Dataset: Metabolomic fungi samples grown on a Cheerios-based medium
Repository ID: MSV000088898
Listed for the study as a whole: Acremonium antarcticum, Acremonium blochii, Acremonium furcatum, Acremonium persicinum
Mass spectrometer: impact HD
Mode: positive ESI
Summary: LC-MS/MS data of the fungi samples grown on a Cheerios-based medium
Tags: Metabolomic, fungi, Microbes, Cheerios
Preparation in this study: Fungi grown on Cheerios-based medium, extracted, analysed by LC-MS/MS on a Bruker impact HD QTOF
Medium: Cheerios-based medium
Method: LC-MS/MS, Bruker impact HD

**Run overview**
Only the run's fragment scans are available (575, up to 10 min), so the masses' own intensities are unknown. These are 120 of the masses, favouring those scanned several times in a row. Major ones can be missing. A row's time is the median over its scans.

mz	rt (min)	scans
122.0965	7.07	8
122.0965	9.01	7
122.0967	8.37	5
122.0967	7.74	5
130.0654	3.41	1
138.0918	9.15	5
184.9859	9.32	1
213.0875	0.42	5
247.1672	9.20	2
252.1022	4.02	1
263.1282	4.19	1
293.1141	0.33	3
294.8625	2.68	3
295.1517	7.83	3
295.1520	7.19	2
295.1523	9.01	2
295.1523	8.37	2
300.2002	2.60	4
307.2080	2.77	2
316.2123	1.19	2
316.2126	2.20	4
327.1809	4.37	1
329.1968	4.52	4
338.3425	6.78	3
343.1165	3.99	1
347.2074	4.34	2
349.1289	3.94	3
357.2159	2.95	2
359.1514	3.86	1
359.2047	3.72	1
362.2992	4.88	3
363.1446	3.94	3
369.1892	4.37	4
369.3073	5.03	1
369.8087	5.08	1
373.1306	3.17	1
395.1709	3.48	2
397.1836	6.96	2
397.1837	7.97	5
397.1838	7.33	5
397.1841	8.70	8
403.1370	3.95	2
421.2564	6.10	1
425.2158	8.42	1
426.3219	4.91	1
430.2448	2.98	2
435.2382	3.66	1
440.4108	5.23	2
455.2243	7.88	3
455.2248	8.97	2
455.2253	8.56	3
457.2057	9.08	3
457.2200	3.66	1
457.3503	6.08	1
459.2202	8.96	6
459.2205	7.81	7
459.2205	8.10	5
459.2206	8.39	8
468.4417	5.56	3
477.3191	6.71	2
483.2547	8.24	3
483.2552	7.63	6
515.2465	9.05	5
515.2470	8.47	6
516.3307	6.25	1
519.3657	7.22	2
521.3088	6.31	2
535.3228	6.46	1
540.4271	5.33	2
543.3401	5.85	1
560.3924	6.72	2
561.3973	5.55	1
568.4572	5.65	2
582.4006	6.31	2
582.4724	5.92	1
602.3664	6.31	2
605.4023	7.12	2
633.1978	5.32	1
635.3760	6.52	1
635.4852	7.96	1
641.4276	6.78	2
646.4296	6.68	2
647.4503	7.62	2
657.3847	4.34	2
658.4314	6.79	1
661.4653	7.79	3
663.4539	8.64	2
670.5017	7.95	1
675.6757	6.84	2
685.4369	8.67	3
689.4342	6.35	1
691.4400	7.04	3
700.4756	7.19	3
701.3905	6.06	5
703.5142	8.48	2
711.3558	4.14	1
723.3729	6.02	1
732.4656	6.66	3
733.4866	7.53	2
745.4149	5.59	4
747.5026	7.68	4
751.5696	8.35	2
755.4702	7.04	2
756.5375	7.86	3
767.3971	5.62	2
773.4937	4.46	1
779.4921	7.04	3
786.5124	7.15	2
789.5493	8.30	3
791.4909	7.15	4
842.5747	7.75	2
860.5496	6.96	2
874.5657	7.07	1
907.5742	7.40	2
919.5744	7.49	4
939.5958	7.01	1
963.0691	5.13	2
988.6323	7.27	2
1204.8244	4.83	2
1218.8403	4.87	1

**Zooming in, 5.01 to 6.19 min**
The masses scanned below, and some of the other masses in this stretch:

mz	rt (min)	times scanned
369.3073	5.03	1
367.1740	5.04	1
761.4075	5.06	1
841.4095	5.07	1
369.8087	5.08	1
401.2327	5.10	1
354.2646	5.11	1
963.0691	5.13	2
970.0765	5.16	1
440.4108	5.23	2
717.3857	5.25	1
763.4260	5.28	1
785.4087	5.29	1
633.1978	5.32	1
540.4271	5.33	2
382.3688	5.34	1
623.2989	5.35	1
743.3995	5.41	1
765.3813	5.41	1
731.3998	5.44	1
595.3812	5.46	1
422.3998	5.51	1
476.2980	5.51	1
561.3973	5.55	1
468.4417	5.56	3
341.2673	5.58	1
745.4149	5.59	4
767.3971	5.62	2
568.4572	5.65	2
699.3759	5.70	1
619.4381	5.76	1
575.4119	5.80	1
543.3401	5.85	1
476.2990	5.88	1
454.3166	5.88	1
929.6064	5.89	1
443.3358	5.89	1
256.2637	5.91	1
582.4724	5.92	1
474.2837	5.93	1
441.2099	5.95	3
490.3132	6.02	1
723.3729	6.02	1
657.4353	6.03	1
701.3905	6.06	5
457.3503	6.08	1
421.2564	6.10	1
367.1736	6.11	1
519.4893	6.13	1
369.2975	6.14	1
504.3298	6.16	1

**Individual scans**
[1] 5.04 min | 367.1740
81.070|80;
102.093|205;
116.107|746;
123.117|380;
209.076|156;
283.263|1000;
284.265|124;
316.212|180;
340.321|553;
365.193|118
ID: By mass alone: 123.117 C9H15+, 116.107 C6H14NO+, 81.070 C6H9+.

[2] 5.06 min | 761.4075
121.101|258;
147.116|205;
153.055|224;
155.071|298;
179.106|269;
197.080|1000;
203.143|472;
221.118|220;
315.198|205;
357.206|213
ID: By mass alone: 121.101 C9H13+.

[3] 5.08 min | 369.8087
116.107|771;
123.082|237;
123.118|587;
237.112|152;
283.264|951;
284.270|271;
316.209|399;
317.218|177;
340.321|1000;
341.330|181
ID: By mass alone: 123.118 C9H15+.

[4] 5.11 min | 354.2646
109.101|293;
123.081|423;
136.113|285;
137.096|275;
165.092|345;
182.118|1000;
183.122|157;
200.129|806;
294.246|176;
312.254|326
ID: Ion C20H36NO4+, likely [M+H]+ of C20H35NO4; structure open. Estimated probability 0.82.
Fragment ions: 312.254: C18H34NO3+ (loss of C2H2O); 200.129: C10H18NO3+; 182.118: C10H16NO2+; 165.092: C10H13O2+; 137.096: C9H13O+; 136.113: C9H14N+; 123.081: C8H11O+; 109.101: C8H13+

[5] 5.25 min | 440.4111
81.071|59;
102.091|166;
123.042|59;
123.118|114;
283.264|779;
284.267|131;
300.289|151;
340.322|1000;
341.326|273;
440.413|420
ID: Ion C27H54NO3+, likely [M+H]+ of C27H53NO3; structure open. Estimated probability 0.90.
Chance of each structure for C27H53NO3 [M+H]+: CCCCCCCCCCCCCCCC(=O)OCCN1C(C)(C)CC(O)CC1(C)C (in silico) (20%); not listed (80%)
Fragment ions: 440.413: precursor; 340.322: C21H42NO2+; 300.289: C18H38NO2+; 283.264: C18H35O2+; 123.118: C9H15+; 102.091: C5H12NO+; 81.071: C6H9+

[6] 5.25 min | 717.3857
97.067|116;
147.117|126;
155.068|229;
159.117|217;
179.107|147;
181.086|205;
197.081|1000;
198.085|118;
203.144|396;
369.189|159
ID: By mass alone: 159.117 C12H15+, 147.117 C11H15+.

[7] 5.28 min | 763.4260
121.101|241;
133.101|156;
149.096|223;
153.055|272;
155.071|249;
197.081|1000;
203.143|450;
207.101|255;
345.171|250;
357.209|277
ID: By mass alone: 155.071 C8H11O3+, 133.101 C10H13+, 121.101 C9H13+.

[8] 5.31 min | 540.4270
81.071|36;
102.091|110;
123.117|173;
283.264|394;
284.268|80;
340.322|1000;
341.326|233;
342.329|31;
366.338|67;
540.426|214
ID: Ion C31H58NO6+, likely [M+H]+ of C31H57NO6; structure open. Estimated probability 0.81. Likely class: Fatty Acyls.
Chance of each structure for C31H57NO6 [M+H]+: CCCCCCCCCCCCCCCC(=O)OCCN1C(C)(C)CC(OC(=O)CCC(=O)O)CC1(C)C (in silico) (23%); not listed (77%)
Fragment ions: 540.426: precursor; 366.338: C23H44NO2+; 340.322: C21H42NO2+; 283.264: C18H35O2+; 123.117: C9H15+; 102.091: C5H12NO+

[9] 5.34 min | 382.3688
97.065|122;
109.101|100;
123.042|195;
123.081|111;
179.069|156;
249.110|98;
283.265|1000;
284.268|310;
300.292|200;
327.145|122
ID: Best ion formula, uncertain: C24H48NO2+. Estimated probability 0.85.
Fragment ions: 300.292: C18H38NO2+ (loss of C6H10); 283.265: C18H35O2+ (loss of C6H13N); 123.081: C8H11O+; 109.101: C8H13+; 97.065: C6H9O+

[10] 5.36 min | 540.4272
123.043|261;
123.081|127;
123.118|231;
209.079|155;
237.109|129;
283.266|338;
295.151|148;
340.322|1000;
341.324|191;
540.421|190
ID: Best ion formula, uncertain: C31H58NO6+.

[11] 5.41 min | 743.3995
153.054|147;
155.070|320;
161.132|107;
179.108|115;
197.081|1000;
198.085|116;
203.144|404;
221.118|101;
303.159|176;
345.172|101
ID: No confident match or formula.

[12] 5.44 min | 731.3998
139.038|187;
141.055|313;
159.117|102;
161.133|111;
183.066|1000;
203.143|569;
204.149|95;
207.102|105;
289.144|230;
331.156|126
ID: By mass alone: 161.133 C12H17+, 159.117 C12H15+.

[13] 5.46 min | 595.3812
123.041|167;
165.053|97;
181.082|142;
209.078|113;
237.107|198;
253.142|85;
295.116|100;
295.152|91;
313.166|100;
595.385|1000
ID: No confident match or formula.

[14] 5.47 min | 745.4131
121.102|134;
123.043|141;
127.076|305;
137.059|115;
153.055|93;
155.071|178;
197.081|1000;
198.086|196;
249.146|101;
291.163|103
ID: By mass alone: 155.071 C8H11O3+, 127.076 C7H11O2+, 121.102 C9H13+.

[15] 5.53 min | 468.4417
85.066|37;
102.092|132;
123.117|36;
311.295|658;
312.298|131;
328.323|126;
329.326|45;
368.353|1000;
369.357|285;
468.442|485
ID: Tentatively CCCCCCCCCCCCCCCCCC(=O)OCCN1C(C)(C)CC(O)CC1(C)C or a related isomer (C29H57NO3, [M+H]+). Estimated probability 0.63. Likely class: Fatty Acyls.
Fragment ions: 468.442: precursor; 368.353: C23H46NO2+; 328.323: C20H42NO2+; 311.295: C20H39O2+; 102.092: C5H12NO+

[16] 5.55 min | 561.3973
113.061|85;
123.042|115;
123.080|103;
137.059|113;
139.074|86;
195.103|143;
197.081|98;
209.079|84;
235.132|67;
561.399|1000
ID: By mass alone: 113.061 C6H9O2+.

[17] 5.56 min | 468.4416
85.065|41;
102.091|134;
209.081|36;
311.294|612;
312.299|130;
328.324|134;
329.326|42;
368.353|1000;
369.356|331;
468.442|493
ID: Best ion formula, uncertain: C29H58NO3+. This scan alone may not settle the call. Estimated probability 0.90.
Fragment ions: 468.442: precursor; 368.353: C23H46NO2+; 311.294: C20H39O2+; 102.091: C5H12NO+; 85.065: C5H9O+

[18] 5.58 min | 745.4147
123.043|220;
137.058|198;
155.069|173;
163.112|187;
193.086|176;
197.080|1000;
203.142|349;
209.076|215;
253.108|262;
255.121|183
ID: Best ion formula, uncertain: C39H62NaO12+. Estimated probability 0.66.
Fragment ions: 253.108: C13H17O5+; 203.142: C12H20NaO+; 193.086: C11H13O3+; 163.112: C11H15O+; 155.069: C6H12NaO3+

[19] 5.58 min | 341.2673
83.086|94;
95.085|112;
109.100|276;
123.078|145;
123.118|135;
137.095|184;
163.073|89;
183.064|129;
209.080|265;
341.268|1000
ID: Best ion formula, uncertain: C20H37O4+. This scan alone may not settle the call.

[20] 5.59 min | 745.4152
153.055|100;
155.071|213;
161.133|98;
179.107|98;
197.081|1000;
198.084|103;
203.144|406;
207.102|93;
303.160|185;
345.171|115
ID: By mass alone: 161.133 C12H17+, 155.071 C8H11O3+. Formula candidates: C41H61O12+ 0.32.

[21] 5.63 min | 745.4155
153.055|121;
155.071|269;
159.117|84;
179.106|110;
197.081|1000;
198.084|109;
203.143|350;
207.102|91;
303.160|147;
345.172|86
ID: By mass alone: 159.117 C12H15+.

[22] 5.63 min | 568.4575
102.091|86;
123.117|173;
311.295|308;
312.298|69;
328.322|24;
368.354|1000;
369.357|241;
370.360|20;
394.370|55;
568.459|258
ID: Ion C33H62NO6+, likely [M+H]+ of C33H61NO6; structure open. Estimated probability 0.85.
Chance of each structure for C33H61NO6 [M+H]+: CCCCCCCCCCCCCCCCCC(=O)OCCN1C(C)(C)CC(OC(=O)CCC(=O)O)CC1(C)C (in silico) (21%); not listed (79%)
Fragment ions: 568.459: precursor; 394.370: C25H48NO2+; 368.354: C23H46NO2+; 311.295: C20H39O2+; 123.117: C9H15+; 102.091: C5H12NO+

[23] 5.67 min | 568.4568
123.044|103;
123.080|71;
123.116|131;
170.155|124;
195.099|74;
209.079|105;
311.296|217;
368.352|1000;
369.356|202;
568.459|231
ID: Ion C33H62NO6+, likely [M+H]+ of C33H61NO6; structure open. This scan alone may not settle the call. Estimated probability 0.78.
Chance of each structure for C33H61NO6 [M+H]+: CCCCCCCCCCCCCCCCCC(=O)OCCN1C(C)(C)CC(OC(=O)CCC(=O)O)CC1(C)C (in silico) (15%); not listed (85%)
Fragment ions: 568.459: precursor; 368.352: C23H46NO2+; 311.296: C20H39O2+; 170.155: C10H20NO+

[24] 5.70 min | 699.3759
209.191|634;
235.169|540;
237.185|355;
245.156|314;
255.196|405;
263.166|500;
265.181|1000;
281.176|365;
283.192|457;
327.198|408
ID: Formula candidates: C38H50F3N4O5+ 0.32.

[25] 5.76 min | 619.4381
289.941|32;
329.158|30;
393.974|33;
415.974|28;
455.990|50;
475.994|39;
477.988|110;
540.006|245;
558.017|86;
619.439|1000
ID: Unknown.

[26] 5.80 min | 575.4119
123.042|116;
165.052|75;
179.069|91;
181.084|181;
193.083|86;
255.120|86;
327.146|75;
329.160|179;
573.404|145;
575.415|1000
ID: No annotation.

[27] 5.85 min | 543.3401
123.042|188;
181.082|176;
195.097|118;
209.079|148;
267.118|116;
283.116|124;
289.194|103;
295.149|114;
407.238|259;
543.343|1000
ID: Not annotated.

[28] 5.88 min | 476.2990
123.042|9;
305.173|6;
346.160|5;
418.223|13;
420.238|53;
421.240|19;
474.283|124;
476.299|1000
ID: Best ion formula, uncertain: C25H43NNaO6+. This scan alone may not settle the call.

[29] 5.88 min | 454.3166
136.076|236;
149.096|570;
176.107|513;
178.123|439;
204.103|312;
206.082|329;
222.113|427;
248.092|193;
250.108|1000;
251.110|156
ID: Best ion formula, uncertain: C25H44NO6+. This ion alone may not settle the call. Estimated probability 0.72.
Fragment ions: 248.092: C13H14NO4+; 222.113: C12H16NO3+; 206.082: C11H12NO3+; 204.103: C12H14NO2+; 178.123: C11H16NO+; 176.107: C11H14NO+; 149.096: C10H13O+; 136.076: C8H10NO+

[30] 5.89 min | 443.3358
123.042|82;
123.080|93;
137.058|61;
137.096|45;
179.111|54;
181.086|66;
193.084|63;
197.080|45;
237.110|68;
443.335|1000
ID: No confident match or formula.

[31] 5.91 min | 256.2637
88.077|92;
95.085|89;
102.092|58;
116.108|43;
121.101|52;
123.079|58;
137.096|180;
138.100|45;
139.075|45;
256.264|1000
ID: The ion is C16H34NO+. This scan alone may not settle the call.

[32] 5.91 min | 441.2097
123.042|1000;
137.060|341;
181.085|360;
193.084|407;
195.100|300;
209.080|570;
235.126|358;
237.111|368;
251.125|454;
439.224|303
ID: Ion C20H34NaO9+, likely [M+Na]+ of C20H34O9; structure open. This scan alone may not settle the call. Estimated probability 0.79.
Fragment ions: 251.125: C12H20NaO4+; 193.084: C9H14NaO3+

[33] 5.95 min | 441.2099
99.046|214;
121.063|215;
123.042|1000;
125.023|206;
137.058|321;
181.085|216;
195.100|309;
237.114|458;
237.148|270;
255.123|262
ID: Ion C20H34NaO9+, likely [M+Na]+ of C20H34O9; structure open. This scan alone may not settle the call. Estimated probability 0.72.
Fragment ions: 237.148: C12H22NaO3+; 125.023: C6H5O3+; 121.063: C6H10NaO+

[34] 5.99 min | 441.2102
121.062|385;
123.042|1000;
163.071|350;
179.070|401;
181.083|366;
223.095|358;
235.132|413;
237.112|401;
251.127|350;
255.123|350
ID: Ion C20H34NaO9+, likely [M+Na]+ of C20H34O9; structure open. This scan alone may not settle the call. Estimated probability 0.80.
Fragment ions: 251.127: C12H20NaO4+; 235.132: C12H20NaO3+; 223.095: C10H16NaO4+; 179.070: C10H11O3+

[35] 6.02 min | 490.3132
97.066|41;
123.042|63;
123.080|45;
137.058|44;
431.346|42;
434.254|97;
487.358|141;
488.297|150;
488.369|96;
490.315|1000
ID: By mass alone: 97.066 C6H9O+.

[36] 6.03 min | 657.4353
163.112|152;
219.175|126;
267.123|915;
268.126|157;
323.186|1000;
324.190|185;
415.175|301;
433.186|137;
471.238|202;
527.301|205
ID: Tentatively CC(C)(C)c1cc(CCC(=O)OCC(CO)(CO)COC(=O)CCc2cc(C(C)(C)C)c(O)c(C(C)(C)C)c2)cc(C(C)(C)C)c1O (C39H60O8, [M+H]+). Estimated probability 0.65. Likely class: Benzene and substituted derivatives.
Chance of each structure for C39H60O8 [M+H]+: CC(C)(C)c1cc(CCC(=O)OCC(CO)(CO)COC(=O)CCc2cc(C(C)(C)C)c(O)c(C(C)(C)C)c2)cc(C(C)(C)C)c1O (65%); CC(C)(C)c1cc(CCC(=O)OCC(C)(COC(=O)CCc2cc(C(C)(C)C)c(O)c(C(C)(C)C)c2)C(O)O)cc(C(C)(C)C)c1O (7%); not listed (28%)
Fragment ions: 527.301: C31H43O7+; 471.238: C27H35O7+; 433.186: C23H29O8+; 415.175: C23H27O7+; 323.186: C18H27O5+; 267.123: C14H19O5+; 219.175: C15H23O+; 163.112: C11H15O+

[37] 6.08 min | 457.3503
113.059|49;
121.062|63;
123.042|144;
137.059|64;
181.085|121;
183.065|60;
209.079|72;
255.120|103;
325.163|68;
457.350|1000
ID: Unassigned.

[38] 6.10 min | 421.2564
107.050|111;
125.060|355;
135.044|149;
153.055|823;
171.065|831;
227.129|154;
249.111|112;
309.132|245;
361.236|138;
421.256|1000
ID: Best ion formula, uncertain: C22H38NaO6+. Estimated probability 0.66.
Fragment ions: 421.256: precursor; 361.236: C20H34NaO4+ (loss of C2H4O2); 309.132: C14H22NaO6+; 249.111: C12H18NaO4+; 227.129: C12H19O4+; 153.055: C8H9O3+; 135.044: C8H7O2+; 125.060: C7H9O2+; 107.050: C7H7O+

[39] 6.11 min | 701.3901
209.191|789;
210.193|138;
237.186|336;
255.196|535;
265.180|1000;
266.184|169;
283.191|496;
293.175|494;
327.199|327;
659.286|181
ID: Formula candidates: C38H52F3N4O5+ 0.22.

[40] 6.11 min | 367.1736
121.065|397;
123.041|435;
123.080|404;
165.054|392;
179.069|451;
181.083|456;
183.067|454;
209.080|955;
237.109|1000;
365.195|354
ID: Best ion formula, uncertain: C19H27O7+. This scan alone may not settle the call.

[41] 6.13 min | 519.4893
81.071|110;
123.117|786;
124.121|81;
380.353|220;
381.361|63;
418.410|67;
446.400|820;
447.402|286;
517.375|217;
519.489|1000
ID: Ion C33H63N2O2+, likely [M+H]+ of C33H62N2O2; structure open. This scan alone may not settle the call. Estimated probability 0.74.
Chance of each structure for C33H62N2O2 [M+H]+: CCCCCCCCCCCCCCCCCCCCC1CC(=O)N(C2CC(C)(C)NC(C)(C)C2)C1=O (in silico) (13%); not listed (87%)
Fragment ions: 519.489: precursor; 446.400: C29H52NO2+ (loss of C4H11N); 380.353: C24H46NO2+; 123.117: C9H15+

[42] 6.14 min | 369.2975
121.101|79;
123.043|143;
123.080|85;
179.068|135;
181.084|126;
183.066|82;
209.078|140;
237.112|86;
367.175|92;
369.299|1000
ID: No confident match or formula.

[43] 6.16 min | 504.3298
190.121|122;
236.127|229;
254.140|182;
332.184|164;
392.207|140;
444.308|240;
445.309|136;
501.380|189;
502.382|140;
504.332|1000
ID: Best ion formula, uncertain: C27H47NNaO6+. Estimated probability 0.54.
Fragment ions: 504.332: precursor; 444.308: C25H43NNaO4+ (loss of C2H4O2); 392.207: C19H31NNaO6+; 332.184: C17H27NNaO4+; 254.140: C13H20NO4+; 236.127: C11H19NNaO3+; 190.121: C10H17NNaO+

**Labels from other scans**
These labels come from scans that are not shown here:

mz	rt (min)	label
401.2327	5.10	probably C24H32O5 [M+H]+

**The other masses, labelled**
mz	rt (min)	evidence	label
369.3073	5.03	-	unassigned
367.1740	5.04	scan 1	unassigned
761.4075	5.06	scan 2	unassigned
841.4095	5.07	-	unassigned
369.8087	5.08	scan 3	unassigned
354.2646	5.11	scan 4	probably C20H35NO4 [M+H]+
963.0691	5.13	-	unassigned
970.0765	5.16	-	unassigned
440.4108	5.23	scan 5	probably C27H53NO3 [M+H]+
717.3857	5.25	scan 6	unassigned
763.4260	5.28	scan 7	unassigned
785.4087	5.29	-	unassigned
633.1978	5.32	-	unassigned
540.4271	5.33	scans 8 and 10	probably C31H57NO6 [M+H]+
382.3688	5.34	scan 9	tentatively C24H48NO2+
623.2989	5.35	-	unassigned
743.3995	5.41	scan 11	unassigned
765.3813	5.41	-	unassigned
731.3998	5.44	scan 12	unassigned
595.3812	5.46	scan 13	unassigned
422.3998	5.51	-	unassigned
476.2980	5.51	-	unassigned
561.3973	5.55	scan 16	unassigned
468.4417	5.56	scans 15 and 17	tentatively CCCCCCCCCCCCCCCCCC(=O)OCCN1C(C)(C)CC(O)CC1(C)C or an isomer, C29H57NO3 [M+H]+, usually a lab contaminant
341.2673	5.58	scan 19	tentatively C20H37O4+
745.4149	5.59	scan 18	tentatively C39H62NaO12+
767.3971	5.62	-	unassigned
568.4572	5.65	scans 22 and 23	probably C33H61NO6 [M+H]+
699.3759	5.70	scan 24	unassigned
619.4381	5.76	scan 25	unassigned
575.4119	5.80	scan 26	unassigned
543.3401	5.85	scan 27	unassigned
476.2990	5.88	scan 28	tentatively C25H43NNaO6+
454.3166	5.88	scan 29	tentatively C25H44NO6+
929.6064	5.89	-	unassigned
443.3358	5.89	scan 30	unassigned
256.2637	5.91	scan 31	probably C16H34NO+
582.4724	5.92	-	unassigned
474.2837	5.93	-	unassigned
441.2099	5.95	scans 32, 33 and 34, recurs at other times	probably C20H34O9 [M+Na]+ (perhaps background, or a peak's tail)
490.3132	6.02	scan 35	unassigned
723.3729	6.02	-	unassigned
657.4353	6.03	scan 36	tentatively CC(C)(C)c1cc(CCC(=O)OCC(CO)(CO)COC(=O)CCc2cc(C(C)(C)C)c(O)c(C(C)(C)C)c2)cc(C(C)(C)C)c1O, C39H60O8 [M+H]+, usually a lab contaminant
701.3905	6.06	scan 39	unassigned
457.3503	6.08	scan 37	unassigned
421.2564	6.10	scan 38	tentatively C22H38NaO6+
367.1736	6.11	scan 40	tentatively C19H27O7+
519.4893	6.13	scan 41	probably C33H62N2O2 [M+H]+
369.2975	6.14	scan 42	unassigned
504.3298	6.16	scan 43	tentatively C27H47NNaO6+